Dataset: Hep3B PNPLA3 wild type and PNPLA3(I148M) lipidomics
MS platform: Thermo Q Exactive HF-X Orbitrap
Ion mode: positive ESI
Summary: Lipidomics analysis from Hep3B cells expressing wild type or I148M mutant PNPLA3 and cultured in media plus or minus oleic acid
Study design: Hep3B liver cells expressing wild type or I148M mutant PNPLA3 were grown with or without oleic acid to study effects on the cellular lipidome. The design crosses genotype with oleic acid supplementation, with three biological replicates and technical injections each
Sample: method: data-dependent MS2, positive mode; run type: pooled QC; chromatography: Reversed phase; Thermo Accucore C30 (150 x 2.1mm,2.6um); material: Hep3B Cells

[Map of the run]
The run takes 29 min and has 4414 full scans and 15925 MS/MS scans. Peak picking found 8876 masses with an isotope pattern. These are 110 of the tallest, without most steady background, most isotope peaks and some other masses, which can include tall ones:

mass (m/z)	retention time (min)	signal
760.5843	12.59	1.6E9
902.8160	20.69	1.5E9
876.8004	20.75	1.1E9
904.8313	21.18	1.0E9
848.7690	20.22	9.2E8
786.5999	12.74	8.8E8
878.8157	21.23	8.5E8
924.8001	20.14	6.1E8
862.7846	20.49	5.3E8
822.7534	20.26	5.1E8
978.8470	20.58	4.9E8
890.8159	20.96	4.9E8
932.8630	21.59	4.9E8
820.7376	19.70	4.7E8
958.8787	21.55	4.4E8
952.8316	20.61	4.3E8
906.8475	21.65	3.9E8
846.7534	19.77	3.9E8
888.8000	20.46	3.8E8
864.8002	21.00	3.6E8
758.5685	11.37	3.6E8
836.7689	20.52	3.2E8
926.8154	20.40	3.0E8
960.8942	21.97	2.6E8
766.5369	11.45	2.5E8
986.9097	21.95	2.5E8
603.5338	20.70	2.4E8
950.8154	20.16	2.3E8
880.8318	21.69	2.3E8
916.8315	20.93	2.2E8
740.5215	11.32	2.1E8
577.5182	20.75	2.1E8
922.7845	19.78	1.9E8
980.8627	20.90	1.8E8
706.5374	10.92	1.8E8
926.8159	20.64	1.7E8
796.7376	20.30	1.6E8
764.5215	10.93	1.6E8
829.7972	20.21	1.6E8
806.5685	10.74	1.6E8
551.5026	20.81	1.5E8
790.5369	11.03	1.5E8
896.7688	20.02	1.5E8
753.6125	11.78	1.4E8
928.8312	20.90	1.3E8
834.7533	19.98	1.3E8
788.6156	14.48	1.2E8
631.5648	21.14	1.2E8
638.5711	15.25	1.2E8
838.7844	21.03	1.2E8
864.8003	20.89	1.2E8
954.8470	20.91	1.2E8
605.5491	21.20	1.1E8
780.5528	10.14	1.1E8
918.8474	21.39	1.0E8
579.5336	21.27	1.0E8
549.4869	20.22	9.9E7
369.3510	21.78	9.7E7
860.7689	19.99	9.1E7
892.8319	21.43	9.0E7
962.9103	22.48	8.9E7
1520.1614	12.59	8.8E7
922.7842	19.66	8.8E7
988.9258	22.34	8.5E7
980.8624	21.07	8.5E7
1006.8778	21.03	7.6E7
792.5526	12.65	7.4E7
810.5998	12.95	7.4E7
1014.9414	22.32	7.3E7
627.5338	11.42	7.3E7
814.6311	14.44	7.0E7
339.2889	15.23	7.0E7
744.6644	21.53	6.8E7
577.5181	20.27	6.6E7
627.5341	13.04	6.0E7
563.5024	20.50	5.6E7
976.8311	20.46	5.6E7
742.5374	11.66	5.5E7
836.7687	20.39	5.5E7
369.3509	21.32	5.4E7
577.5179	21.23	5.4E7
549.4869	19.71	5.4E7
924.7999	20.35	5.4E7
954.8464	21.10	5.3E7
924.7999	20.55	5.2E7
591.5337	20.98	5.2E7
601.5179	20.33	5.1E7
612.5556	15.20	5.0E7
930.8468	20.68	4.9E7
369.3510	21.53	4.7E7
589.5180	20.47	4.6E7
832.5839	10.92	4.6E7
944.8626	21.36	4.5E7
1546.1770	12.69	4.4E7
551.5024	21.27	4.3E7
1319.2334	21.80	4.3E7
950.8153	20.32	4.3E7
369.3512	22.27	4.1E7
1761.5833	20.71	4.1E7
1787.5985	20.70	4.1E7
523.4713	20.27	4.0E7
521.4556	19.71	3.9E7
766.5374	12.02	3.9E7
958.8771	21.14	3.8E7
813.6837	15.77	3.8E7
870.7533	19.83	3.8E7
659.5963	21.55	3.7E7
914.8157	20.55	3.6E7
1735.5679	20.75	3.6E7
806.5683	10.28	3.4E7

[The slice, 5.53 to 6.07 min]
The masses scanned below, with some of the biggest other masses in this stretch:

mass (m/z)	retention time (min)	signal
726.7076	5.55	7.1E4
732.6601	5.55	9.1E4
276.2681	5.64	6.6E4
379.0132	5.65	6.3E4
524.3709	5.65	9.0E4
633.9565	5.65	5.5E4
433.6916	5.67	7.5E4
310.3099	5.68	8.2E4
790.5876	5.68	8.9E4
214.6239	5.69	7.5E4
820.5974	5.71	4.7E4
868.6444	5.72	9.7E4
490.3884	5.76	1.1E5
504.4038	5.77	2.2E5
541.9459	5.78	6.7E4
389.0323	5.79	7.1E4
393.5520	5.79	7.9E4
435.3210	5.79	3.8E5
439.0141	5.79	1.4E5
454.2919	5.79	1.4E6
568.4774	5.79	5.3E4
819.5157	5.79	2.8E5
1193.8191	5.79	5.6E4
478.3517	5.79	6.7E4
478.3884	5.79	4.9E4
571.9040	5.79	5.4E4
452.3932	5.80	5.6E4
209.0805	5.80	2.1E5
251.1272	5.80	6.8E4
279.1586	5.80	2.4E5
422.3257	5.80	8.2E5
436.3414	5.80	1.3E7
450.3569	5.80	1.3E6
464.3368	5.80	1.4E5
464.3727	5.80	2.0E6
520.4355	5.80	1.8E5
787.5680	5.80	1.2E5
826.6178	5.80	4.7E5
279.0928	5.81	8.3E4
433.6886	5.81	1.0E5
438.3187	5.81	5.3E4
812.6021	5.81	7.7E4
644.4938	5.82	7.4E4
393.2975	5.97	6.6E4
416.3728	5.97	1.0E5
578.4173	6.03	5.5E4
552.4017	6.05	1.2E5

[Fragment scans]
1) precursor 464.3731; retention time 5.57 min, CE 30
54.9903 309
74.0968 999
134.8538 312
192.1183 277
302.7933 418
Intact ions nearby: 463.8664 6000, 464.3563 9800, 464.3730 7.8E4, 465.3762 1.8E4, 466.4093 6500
Tentative composition C28H50NO4+. A better scan would help confirm this. Some main peaks are unassigned, so the spectrum may be mixed.

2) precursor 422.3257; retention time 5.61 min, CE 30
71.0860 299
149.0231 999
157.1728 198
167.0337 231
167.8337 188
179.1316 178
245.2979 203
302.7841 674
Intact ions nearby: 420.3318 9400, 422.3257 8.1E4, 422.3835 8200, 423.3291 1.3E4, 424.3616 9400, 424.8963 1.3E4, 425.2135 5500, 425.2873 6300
Tentative composition C25H44NO4+. Confidence 0.81.
Structure candidates for C25H40O4 [M+NH4]+, most likely first: CC(C)CCCCCCOC(=O)c1ccccc1C(=O)OCCCCCC(C)C (8%) | 2-O-(6-methylheptyl) 1-O-nonyl benzene-1,2-dicarboxylate, CCCCCCCCCOC(=O)c1ccccc1C(=O)OCCCCCC(C)C (5%) | something else (87%)
Fragment ions: 179.1316: C11H17NO+• | 167.0337: C8H7O4+ | 149.0231: C8H5O3+ | 71.0860: C5H11+

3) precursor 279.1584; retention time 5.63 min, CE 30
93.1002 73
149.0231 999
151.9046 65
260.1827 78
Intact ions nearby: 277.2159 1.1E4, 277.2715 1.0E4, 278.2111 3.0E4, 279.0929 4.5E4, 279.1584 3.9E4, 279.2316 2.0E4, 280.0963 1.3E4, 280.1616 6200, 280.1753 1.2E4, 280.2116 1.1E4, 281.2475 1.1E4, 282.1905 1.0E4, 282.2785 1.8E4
Tentative composition C16H23O4+. Confidence 0.89. Class: Benzene and substituted derivatives. The spectrum may be mixed.
Structure candidates for C16H22O4 [M+H]+, most likely first: Dibutyl phthalate, CCCCOC(=O)c1ccccc1C(=O)OCCCC (26%) | Diisobutyl phthalate, CC(C)COC(=O)c1ccccc1C(=O)OCC(C)C (4%) | Octyl hydrogen phthalate, CCCCCCCCOC(=O)c1ccccc1C(=O)O (4%) | something else (66%)
Fragment ions: 149.0231: C8H5O3+

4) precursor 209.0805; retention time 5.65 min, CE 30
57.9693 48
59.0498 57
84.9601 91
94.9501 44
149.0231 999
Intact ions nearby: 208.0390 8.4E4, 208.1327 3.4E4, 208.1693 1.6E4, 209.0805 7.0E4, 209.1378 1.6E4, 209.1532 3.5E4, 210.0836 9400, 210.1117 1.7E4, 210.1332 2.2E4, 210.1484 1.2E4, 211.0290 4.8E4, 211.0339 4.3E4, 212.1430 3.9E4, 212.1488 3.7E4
Ion formula C11H13O4+; adduct and structure open. Confidence 0.98.
Structure candidates for C11H12O4 [M+H]+, most likely first: 2-propoxycarbonylbenzoic acid, CCCOC(=O)c1ccccc1C(=O)O (19%) | something else (81%)
Fragment ions: 149.0231: C8H5O3+ | 59.0498: C3H7O+

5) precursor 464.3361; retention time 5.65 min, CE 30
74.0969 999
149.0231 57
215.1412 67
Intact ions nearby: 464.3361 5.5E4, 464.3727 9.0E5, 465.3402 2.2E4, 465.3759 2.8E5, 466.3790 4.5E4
Tentative formulas, best first: C27H46NO5+ 0.68. The first would be C27H45NO5 as [M+H]+. Under C27H46NO5+: assigned product ions: 149.0231 C8H5O3+, 74.0969 C4H12N+. The spectrum may be mixed.

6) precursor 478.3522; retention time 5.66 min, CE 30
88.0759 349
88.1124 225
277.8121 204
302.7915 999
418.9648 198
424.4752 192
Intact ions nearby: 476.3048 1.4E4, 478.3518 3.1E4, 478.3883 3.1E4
Unassigned.

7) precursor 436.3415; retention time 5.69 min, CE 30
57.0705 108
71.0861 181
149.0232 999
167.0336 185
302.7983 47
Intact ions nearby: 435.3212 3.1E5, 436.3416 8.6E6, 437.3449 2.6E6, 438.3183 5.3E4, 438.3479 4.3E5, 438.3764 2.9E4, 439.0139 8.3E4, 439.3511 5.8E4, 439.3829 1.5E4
C26H46NO4+; most likely C26H42O4 as [M+NH4]+. No structure assigned. Confidence 0.92. Class: Benzene and substituted derivatives.
Structure candidates for C26H42O4 [M+NH4]+, most likely first: Dinonyl phthalate, CCCCCCCCCOC(=O)c1ccccc1C(=O)OCCCCCCCCC (11%) | Octyl decyl phthalate, CCCCCCCCCCOC(=O)c1ccccc1C(=O)OCCCCCCCC (5%) | 1-O-heptyl 2-O-undecyl benzene-1,2-dicarboxylate, CCCCCCCCCCCOC(=O)c1ccccc1C(=O)OCCCCCCC (4%) | bis(2-ethylheptyl) benzene-1,2-dicarboxylate, CCCCCC(CC)COC(=O)c1ccccc1C(=O)OCC(CC)CCCCC (3%) | something else (77%)
Fragment ions: 167.0336: C8H7O4+ | 149.0232: C8H5O3+ | 71.0861: C5H11+ | 57.0705: C4H9+

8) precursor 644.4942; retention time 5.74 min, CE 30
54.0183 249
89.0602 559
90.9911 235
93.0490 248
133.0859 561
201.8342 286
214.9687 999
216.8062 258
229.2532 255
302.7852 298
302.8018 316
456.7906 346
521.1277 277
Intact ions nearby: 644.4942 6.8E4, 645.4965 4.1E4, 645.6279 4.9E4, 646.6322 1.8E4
Tentative composition C32H70NO11+. A better scan would help confirm this.

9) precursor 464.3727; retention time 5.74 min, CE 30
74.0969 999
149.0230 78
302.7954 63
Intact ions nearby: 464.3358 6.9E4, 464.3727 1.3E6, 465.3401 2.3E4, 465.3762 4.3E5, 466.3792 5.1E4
Tentative composition C28H50NO4+. Confidence 0.70.
Fragment ions: 149.0230: C8H5O3+ | 74.0969: C4H12N+

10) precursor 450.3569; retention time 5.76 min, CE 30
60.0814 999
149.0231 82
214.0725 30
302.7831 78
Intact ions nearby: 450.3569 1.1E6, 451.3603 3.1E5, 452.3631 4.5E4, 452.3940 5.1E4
Tentative composition C27H48NO4+. Confidence 0.55.
Fragment ions: 149.0231: C8H5O3+ | 60.0814: C3H10N+

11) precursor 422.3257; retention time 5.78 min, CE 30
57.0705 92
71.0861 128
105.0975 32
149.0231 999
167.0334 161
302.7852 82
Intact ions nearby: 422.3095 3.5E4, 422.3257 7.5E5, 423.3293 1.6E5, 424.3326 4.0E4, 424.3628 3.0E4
Tentative composition C25H44NO4+. A better scan would help confirm this. Confidence 0.79.
Fragment ions: 167.0334: C8H7O4+ | 149.0231: C8H5O3+ | 71.0861: C5H11+ | 57.0705: C4H9+

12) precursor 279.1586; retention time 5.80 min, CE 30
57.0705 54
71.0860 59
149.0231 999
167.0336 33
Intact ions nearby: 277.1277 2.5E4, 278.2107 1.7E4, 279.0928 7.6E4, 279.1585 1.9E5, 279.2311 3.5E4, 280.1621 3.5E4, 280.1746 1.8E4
Tentatively MEHP, CCCCC(CC)COC(=O)c1ccccc1C(=O)O (C16H22O4, [M+H]+). Confidence 0.66. Class: Benzene and substituted derivatives.
Structure candidates for C16H22O4 [M+H]+, most likely first: MEHP, CCCCC(CC)COC(=O)c1ccccc1C(=O)O (66%) | Octyl hydrogen phthalate, CCCCCCCCOC(=O)c1ccccc1C(=O)O (4%) | something else (30%)
Fragment ions: 149.0231: C8H5O3+ | 71.0860: C5H11+ | 57.0705: C4H9+

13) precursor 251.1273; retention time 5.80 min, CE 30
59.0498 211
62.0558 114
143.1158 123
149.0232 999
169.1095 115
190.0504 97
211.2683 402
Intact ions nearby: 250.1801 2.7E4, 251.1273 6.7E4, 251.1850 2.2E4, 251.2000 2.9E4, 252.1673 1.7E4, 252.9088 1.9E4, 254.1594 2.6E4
C14H19O4+; most likely C14H18O4 as [M+H]+. No structure assigned. Confidence 0.78. Class: Benzene and substituted derivatives.
Structure candidates for C14H18O4 [M+H]+, most likely first: Diisopropyl phthalate, CC(C)OC(=O)c1ccccc1C(=O)OC(C)C (26%) | Dipropyl phthalate, CCCOC(=O)c1ccccc1C(=O)OCCC (4%) | something else (70%)
Fragment ions: 149.0232: C8H5O3+ | 59.0498: C3H7O+

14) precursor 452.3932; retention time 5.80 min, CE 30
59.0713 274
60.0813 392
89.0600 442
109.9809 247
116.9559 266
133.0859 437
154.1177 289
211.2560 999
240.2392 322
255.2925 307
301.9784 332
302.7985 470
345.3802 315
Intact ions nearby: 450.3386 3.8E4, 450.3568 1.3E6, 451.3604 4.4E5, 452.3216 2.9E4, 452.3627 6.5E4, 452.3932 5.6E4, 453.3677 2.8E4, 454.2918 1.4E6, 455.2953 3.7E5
No confident match or formula. The spectrum may be mixed.

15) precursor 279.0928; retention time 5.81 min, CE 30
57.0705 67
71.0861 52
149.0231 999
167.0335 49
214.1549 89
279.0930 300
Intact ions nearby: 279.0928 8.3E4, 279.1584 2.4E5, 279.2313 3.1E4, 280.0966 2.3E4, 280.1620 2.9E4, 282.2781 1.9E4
Tentative composition C18H16OP+. This spectrum alone may not be enough to confirm it. Some main peaks are unassigned, so the spectrum may be mixed. The spectrum may be mixed.

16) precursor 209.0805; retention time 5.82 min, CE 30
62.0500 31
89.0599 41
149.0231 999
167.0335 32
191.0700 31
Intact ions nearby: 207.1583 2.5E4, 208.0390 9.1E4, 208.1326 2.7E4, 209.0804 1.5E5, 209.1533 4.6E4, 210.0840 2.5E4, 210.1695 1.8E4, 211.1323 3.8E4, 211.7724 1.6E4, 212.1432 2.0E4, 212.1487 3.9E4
C11H13O4+; most likely C11H12O4 as [M+H]+. No structure assigned. Confidence 0.95.
Structure candidates for C11H12O4 [M+H]+, most likely first: 2-propoxycarbonylbenzoic acid, CCCOC(=O)c1ccccc1C(=O)O (20%) | something else (80%)
Fragment ions: 149.0231: C8H5O3+ | 89.0599: C4H9O2+

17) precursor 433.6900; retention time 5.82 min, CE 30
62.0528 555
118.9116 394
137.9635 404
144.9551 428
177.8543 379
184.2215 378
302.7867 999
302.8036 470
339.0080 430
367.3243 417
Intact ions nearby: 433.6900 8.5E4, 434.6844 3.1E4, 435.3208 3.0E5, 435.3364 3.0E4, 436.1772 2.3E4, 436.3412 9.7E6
Reads as inorganic or metal-containing ion. Confidence 0.65.

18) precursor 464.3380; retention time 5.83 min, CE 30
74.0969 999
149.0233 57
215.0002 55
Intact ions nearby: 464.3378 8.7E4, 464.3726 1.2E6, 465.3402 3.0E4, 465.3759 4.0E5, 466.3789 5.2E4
No annotation. The spectrum may be mixed.

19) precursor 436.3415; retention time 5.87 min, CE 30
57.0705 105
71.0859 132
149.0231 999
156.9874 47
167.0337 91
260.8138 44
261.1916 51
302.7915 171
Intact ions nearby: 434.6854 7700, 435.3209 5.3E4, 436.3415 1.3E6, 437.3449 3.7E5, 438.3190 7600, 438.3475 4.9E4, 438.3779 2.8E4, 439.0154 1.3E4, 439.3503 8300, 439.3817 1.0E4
C26H46NO4+; most likely C26H42O4 as [M+NH4]+. No structure assigned. Confidence 0.91. Class: Benzene and substituted derivatives.
Structure candidates for C26H42O4 [M+NH4]+, most likely first: Dinonyl phthalate, CCCCCCCCCOC(=O)c1ccccc1C(=O)OCCCCCCCCC (11%) | Octyl decyl phthalate, CCCCCCCCCCOC(=O)c1ccccc1C(=O)OCCCCCCCC (5%) | 1-O-heptyl 2-O-undecyl benzene-1,2-dicarboxylate, CCCCCCCCCCCOC(=O)c1ccccc1C(=O)OCCCCCCC (4%) | bis(2-ethylheptyl) benzene-1,2-dicarboxylate, CCCCCC(CC)COC(=O)c1ccccc1C(=O)OCC(CC)CCCCC (3%) | something else (77%)
Fragment ions: 167.0337: C8H7O4+ | 149.0231: C8H5O3+ | 71.0859: C5H11+ | 57.0705: C4H9+

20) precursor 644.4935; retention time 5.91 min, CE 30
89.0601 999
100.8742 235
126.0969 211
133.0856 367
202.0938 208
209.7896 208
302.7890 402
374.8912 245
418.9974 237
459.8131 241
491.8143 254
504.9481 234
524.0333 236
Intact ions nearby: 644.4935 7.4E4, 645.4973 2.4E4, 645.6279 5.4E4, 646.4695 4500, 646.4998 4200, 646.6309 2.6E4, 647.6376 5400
C32H70NO11+; most likely C32H66O11 as [M+NH4]+. No structure assigned. Some main peaks are unassigned, so the spectrum may be mixed.

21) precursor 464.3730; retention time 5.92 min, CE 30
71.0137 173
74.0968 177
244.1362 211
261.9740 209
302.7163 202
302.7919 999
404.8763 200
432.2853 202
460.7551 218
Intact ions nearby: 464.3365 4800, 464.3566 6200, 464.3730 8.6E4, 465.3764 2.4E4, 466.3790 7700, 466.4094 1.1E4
Tentative composition C28H50NO4+. A better scan would help confirm this. Some main peaks are unassigned, so the spectrum may be mixed.

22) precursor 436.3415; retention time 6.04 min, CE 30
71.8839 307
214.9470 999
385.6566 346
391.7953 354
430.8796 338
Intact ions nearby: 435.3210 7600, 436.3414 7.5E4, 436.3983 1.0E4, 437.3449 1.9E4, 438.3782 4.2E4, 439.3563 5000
Ion formula C26H46NO4+; adduct and structure open. A better scan would help confirm this. Some main peaks are unassigned, so the spectrum may be mixed.

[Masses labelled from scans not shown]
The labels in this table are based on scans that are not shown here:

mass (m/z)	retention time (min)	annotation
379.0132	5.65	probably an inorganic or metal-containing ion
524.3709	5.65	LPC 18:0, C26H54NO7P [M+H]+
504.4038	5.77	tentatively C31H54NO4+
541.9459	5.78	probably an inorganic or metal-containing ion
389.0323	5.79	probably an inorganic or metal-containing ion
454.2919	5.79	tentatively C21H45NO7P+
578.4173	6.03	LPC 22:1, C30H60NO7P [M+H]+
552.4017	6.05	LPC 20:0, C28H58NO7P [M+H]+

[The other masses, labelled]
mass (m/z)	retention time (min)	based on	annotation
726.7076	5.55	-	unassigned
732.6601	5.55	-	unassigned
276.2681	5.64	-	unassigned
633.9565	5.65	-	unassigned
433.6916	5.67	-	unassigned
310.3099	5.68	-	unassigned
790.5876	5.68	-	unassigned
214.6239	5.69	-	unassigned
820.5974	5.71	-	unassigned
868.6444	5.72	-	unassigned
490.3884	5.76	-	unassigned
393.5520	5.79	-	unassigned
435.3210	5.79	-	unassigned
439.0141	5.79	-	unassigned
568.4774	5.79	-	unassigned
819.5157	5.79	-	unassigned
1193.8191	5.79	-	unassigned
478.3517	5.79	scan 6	unassigned
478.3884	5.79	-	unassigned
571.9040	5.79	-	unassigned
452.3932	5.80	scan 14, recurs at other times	unassigned (perhaps background, or a peak's tail)
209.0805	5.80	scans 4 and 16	probably C11H12O4 [M+H]+
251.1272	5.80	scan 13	probably C14H18O4 [M+H]+
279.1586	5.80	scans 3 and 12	tentatively MEHP, C16H22O4 [M+H]+, usually a lab contaminant
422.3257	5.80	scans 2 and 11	tentatively C25H44NO4+
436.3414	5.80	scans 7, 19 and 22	probably C26H42O4 [M+NH4]+
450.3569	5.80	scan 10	tentatively C27H48NO4+
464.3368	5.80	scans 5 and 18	unassigned
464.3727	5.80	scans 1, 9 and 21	tentatively C28H50NO4+ (the spectrum may be mixed)
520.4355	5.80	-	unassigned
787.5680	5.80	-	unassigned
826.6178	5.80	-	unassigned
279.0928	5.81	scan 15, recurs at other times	tentatively C18H16OP+ (the spectrum may be mixed) (perhaps background, or a peak's tail)
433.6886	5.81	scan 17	probably an inorganic or metal-containing ion
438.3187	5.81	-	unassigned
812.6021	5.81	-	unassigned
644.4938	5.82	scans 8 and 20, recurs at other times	probably C32H66O11 [M+NH4]+ (the spectrum may be mixed) (perhaps background, or a peak's tail)
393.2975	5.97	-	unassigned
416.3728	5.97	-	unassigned